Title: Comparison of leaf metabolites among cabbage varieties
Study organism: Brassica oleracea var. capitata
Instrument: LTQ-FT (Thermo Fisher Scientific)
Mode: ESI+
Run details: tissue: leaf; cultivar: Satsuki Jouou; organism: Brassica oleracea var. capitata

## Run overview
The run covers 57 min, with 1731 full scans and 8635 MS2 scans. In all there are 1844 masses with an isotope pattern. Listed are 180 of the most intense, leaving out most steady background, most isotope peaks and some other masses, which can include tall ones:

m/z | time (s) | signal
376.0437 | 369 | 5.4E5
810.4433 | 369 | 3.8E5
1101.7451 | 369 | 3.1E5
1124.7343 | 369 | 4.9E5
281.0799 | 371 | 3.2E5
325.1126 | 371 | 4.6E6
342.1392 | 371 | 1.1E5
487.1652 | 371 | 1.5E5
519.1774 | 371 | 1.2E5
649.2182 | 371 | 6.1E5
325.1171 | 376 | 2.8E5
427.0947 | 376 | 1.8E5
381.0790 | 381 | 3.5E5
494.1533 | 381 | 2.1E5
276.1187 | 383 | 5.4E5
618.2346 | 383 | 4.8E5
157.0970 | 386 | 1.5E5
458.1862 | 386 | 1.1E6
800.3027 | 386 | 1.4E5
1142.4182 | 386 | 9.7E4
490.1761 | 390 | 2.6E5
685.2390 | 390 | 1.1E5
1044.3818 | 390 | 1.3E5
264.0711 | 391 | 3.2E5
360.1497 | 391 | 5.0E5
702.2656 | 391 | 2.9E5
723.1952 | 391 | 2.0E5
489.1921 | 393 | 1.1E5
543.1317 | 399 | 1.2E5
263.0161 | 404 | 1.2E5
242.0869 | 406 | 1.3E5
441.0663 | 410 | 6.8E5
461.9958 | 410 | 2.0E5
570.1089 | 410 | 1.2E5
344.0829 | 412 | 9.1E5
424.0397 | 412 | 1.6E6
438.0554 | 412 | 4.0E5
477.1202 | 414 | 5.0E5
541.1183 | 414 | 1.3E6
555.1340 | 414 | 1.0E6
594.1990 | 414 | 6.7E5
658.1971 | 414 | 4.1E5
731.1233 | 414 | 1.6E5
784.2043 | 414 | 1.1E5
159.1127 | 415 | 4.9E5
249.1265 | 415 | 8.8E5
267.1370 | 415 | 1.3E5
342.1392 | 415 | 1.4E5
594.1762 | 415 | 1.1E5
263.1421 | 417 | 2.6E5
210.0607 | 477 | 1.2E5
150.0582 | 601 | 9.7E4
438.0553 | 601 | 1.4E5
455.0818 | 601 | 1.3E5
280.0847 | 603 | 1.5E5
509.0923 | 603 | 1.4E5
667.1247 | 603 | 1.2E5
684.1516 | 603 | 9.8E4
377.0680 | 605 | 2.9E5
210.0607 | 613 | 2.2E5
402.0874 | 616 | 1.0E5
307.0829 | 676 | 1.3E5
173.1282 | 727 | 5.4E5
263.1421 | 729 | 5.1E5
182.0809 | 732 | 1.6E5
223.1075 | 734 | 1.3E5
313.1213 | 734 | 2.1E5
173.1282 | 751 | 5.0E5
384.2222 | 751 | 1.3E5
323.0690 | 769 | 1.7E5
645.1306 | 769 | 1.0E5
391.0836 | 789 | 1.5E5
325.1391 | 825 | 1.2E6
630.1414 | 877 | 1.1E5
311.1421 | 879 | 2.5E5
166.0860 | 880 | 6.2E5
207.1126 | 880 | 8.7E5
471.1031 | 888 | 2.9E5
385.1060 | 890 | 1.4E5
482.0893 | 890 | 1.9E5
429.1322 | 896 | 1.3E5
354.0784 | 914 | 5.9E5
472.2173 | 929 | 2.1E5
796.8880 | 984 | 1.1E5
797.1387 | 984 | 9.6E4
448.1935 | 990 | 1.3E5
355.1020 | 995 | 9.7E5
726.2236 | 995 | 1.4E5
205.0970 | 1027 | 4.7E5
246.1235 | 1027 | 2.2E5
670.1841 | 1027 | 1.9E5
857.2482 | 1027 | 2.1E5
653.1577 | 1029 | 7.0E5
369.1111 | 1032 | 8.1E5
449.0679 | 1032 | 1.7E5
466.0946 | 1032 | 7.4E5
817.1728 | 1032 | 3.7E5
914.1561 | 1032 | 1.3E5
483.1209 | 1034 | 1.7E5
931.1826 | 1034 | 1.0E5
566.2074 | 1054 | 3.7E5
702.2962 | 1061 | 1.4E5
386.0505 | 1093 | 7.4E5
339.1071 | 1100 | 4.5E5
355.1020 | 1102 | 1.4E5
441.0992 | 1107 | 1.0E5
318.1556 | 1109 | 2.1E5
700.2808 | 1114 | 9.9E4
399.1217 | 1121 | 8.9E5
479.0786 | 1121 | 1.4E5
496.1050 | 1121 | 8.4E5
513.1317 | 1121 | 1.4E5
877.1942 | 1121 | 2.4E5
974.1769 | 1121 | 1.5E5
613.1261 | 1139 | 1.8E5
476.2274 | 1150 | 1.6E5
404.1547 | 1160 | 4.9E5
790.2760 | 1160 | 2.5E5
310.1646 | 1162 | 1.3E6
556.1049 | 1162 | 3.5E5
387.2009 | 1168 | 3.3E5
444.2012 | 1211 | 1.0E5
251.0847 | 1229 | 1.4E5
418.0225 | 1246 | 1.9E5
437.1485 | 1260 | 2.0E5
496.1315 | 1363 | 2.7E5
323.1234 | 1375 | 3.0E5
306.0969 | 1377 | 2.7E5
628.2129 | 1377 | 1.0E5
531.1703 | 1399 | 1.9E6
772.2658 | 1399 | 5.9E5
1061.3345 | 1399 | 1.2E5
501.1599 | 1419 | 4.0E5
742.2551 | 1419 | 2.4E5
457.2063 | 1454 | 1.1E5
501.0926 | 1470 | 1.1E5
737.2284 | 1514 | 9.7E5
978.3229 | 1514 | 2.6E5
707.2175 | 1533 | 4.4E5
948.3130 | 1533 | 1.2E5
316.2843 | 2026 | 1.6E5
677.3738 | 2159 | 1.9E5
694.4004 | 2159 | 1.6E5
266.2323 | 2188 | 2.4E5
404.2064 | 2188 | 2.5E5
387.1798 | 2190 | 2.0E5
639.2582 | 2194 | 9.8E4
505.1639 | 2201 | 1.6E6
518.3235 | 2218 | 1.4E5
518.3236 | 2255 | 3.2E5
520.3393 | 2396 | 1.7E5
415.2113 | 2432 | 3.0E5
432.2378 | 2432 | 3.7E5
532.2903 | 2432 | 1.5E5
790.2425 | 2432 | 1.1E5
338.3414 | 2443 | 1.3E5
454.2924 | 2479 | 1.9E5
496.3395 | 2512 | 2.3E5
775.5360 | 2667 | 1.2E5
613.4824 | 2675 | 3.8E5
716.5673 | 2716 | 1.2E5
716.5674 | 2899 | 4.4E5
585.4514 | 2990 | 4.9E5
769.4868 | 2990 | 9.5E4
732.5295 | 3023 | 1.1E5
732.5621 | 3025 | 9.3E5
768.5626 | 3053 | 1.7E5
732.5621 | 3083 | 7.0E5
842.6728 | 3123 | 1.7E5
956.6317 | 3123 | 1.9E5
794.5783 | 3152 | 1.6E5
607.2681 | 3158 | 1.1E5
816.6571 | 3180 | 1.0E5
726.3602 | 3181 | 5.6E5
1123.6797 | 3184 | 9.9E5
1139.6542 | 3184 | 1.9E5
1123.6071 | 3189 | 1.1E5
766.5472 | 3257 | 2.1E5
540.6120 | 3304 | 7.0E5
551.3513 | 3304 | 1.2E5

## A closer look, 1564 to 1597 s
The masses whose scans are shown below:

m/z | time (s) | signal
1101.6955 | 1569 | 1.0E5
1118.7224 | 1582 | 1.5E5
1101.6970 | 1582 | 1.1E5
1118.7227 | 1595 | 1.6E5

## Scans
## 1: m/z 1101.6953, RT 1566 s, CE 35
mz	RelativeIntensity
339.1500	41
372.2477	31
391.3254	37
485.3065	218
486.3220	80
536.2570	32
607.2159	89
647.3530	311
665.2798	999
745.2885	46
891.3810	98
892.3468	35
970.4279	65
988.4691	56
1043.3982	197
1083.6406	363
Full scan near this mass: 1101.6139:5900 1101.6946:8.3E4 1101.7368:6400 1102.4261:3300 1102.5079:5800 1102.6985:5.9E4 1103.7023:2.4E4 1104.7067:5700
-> Tentatively Aureobasidin A, CCC(C)C1NC(=O)C2CCCN2C(=O)C(Cc2ccccc2)N(C)C(=O)C(Cc2ccccc2)NC(=O)C(C(C)C)N(C)C(=O)C(C(C)CC)OC(=O)C(C(C)(C)O)N(C)C(=O)C(CC(C)C)NC(=O)C(C(C)C)N(C)C1=O or a related isomer (C60H92N8O11, [M+H]+).
Peak formulas, by exact mass: m/z 665.2798 C34H41N4O10+

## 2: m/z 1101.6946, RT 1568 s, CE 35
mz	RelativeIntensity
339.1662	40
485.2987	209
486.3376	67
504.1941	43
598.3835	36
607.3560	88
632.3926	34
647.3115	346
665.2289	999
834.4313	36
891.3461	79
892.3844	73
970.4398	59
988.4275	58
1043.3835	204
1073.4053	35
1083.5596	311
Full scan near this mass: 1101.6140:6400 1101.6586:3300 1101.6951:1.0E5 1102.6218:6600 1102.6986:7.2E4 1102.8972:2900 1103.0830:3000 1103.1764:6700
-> Tentatively Aureobasidin A, CCC(C)C1NC(=O)C2CCCN2C(=O)C(Cc2ccccc2)N(C)C(=O)C(Cc2ccccc2)NC(=O)C(C(C)C)N(C)C(=O)C(C(C)CC)OC(=O)C(C(C)(C)O)N(C)C(=O)C(CC(C)C)NC(=O)C(C(C)C)N(C)C1=O or a related isomer (C60H92N8O11, [M+H]+). Class: Peptidomimetics. A better scan would help confirm this.
Peak formulas, by exact mass: m/z 665.2289 C30H33N8O10+

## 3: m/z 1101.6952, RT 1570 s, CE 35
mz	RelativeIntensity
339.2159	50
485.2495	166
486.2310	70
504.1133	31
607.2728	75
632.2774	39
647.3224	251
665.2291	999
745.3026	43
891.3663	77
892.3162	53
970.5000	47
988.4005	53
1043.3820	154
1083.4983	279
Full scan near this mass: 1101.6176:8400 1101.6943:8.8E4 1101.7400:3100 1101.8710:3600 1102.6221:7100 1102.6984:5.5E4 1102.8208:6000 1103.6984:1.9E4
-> Tentatively Aureobasidin A, CCC(C)C1NC(=O)C2CCCN2C(=O)C(Cc2ccccc2)N(C)C(=O)C(Cc2ccccc2)NC(=O)C(C(C)C)N(C)C(=O)C(C(C)CC)OC(=O)C(C(C)(C)O)N(C)C(=O)C(CC(C)C)NC(=O)C(C(C)C)N(C)C1=O or a related isomer (C60H92N8O11, [M+H]+). Class: Peptidomimetics. A better scan would help confirm this.
Peak formulas, by exact mass: m/z 665.2291 C30H33N8O10+; m/z 745.3026 C39H45N4O11+

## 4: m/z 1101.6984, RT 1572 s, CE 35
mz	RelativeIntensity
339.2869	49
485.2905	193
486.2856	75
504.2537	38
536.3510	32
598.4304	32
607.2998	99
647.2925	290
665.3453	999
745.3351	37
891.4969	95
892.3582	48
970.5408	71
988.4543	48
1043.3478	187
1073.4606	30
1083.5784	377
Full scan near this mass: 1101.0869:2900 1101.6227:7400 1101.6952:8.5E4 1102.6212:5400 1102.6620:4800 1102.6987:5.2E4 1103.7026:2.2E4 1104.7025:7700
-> Tentatively Aureobasidin A, CCC(C)C1NC(=O)C2CCCN2C(=O)C(Cc2ccccc2)N(C)C(=O)C(Cc2ccccc2)NC(=O)C(C(C)C)N(C)C(=O)C(C(C)CC)OC(=O)C(C(C)(C)O)N(C)C(=O)C(CC(C)C)NC(=O)C(C(C)C)N(C)C1=O or a related isomer (C60H92N8O11, [M+H]+). Class: Peptidomimetics. A better scan would help confirm this.
Peak formulas, by exact mass: m/z 891.4969 C46H67N8O10+

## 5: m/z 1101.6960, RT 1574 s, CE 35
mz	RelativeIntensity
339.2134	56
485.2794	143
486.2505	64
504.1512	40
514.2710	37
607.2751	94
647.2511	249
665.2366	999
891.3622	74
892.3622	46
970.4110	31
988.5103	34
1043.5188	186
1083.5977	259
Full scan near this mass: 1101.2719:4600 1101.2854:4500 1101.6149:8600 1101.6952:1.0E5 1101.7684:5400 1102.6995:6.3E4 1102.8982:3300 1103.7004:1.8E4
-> Tentatively Aureobasidin A, CCC(C)C1NC(=O)C2CCCN2C(=O)C(Cc2ccccc2)N(C)C(=O)C(Cc2ccccc2)NC(=O)C(C(C)C)N(C)C(=O)C(C(C)CC)OC(=O)C(C(C)(C)O)N(C)C(=O)C(CC(C)C)NC(=O)C(C(C)C)N(C)C1=O or a related isomer (C60H92N8O11, [M+H]+). A better scan would help confirm this.
Peak formulas, by exact mass: m/z 665.2366 C30H33N8O10+

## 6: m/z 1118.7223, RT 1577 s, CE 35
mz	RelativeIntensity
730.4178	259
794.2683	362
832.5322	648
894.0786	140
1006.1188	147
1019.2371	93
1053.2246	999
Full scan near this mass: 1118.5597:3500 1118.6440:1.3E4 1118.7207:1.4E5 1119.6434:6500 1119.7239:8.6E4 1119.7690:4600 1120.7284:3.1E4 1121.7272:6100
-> Ion formula probably C60H96N9O11+. Another ion of the same compound would help confirm this. Much of the strong signal is not assigned to this ion.

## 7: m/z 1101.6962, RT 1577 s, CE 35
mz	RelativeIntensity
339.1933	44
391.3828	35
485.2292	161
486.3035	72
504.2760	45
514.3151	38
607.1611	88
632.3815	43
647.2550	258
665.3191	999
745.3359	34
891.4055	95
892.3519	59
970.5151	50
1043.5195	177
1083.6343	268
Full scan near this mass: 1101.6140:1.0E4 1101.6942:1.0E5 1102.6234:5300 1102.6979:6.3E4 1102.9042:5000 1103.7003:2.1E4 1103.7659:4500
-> Tentatively Aureobasidin A, CCC(C)C1NC(=O)C2CCCN2C(=O)C(Cc2ccccc2)N(C)C(=O)C(Cc2ccccc2)NC(=O)C(C(C)C)N(C)C(=O)C(C(C)CC)OC(=O)C(C(C)(C)O)N(C)C(=O)C(CC(C)C)NC(=O)C(C(C)C)N(C)C1=O or a related isomer (C60H92N8O11, [M+H]+). A better scan would help confirm this.
Peak formulas, by exact mass: m/z 607.1611 C29H27N4O11+

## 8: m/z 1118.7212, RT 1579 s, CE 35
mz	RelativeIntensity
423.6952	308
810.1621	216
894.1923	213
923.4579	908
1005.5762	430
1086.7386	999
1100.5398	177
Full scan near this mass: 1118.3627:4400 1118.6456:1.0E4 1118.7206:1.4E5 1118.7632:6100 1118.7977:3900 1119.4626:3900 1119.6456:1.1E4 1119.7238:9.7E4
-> Ion formula probably C60H96N9O11+. Another ion of the same compound would help confirm this. Much of the strong signal is not assigned to this ion.

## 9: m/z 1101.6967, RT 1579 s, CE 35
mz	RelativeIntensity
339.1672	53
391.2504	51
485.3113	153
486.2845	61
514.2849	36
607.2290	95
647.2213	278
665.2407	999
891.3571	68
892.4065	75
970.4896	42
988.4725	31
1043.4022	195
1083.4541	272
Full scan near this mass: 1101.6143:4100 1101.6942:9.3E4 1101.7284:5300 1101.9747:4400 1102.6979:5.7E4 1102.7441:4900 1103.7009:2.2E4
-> Tentatively Aureobasidin A, CCC(C)C1NC(=O)C2CCCN2C(=O)C(Cc2ccccc2)N(C)C(=O)C(Cc2ccccc2)NC(=O)C(C(C)C)N(C)C(=O)C(C(C)CC)OC(=O)C(C(C)(C)O)N(C)C(=O)C(CC(C)C)NC(=O)C(C(C)C)N(C)C1=O or a related isomer (C60H92N8O11, [M+H]+).
Peak formulas, by exact mass: m/z 665.2407 C33H37N4O11+

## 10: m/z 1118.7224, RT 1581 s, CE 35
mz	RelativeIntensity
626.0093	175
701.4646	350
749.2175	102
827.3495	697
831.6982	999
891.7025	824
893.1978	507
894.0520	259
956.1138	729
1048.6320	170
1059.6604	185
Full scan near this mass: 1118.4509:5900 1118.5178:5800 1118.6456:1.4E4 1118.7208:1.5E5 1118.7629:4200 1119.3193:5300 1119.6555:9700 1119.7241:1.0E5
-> Ion formula probably C60H96N9O11+. Another ion of the same compound would help confirm this. Much of the strong signal is not assigned to this ion.

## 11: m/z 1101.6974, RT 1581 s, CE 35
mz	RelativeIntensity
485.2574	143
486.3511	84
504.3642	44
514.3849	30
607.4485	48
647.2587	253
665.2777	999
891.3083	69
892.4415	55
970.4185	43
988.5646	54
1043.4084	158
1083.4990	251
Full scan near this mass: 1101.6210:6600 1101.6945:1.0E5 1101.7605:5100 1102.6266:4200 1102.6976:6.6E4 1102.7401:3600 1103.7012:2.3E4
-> Tentatively Aureobasidin A, CCC(C)C1NC(=O)C2CCCN2C(=O)C(Cc2ccccc2)N(C)C(=O)C(Cc2ccccc2)NC(=O)C(C(C)C)N(C)C(=O)C(C(C)CC)OC(=O)C(C(C)(C)O)N(C)C(=O)C(CC(C)C)NC(=O)C(C(C)C)N(C)C1=O or a related isomer (C60H92N8O11, [M+H]+). A better scan would help confirm this.
Peak formulas, by exact mass: m/z 665.2777 C34H41N4O10+

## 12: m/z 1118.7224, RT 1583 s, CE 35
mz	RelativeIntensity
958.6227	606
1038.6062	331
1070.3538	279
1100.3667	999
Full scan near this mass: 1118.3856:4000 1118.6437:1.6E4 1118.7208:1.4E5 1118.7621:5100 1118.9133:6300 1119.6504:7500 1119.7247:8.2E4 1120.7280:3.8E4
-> Ion formula probably C60H96N9O11+. Another ion of the same compound would help confirm this. Much of the strong signal is not assigned to this ion.

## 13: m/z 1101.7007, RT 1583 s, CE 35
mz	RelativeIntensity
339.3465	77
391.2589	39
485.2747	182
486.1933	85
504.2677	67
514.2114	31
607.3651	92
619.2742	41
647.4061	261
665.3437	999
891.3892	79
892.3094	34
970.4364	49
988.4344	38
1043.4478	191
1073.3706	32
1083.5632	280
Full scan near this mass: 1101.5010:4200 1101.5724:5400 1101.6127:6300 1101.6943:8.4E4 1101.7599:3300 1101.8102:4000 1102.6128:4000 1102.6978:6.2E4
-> Tentatively Aureobasidin A, CCC(C)C1NC(=O)C2CCCN2C(=O)C(Cc2ccccc2)N(C)C(=O)C(Cc2ccccc2)NC(=O)C(C(C)C)N(C)C(=O)C(C(C)CC)OC(=O)C(C(C)(C)O)N(C)C(=O)C(CC(C)C)NC(=O)C(C(C)C)N(C)C1=O or a related isomer (C60H92N8O11, [M+H]+). A better scan would help confirm this.
Peak formulas, by exact mass: m/z 339.3465 C20H43N4+

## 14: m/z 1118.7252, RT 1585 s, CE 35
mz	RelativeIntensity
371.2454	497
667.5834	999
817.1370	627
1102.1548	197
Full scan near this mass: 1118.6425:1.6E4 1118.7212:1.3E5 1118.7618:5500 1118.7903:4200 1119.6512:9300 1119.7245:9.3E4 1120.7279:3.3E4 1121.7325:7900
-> Ion formula probably C60H96N9O11+. Another ion of the same compound would help confirm this.

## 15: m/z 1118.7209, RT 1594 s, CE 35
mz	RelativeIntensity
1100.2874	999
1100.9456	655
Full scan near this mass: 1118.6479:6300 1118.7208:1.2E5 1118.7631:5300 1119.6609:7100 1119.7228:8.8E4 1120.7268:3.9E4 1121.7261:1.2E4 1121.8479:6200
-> Ion formula probably C60H96N9O11+. Another ion of the same compound would help confirm this. Much of the strong signal is not assigned to this ion.

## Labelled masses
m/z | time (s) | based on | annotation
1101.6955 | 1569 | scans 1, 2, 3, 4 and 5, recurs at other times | tentatively Aureobasidin A or an isomer, C60H92N8O11 [M+H]+ (perhaps background, or a peak's tail)
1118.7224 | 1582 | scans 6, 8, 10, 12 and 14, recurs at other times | tentatively C60H96N9O11+ (the spectrum may be mixed) (perhaps background, or a peak's tail)
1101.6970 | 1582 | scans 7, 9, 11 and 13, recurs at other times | tentatively Aureobasidin A or an isomer, C60H92N8O11 [M+H]+ (perhaps background, or a peak's tail)
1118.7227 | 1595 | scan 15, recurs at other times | tentatively C60H96N9O11+ (the spectrum may be mixed) (perhaps background, or a peak's tail)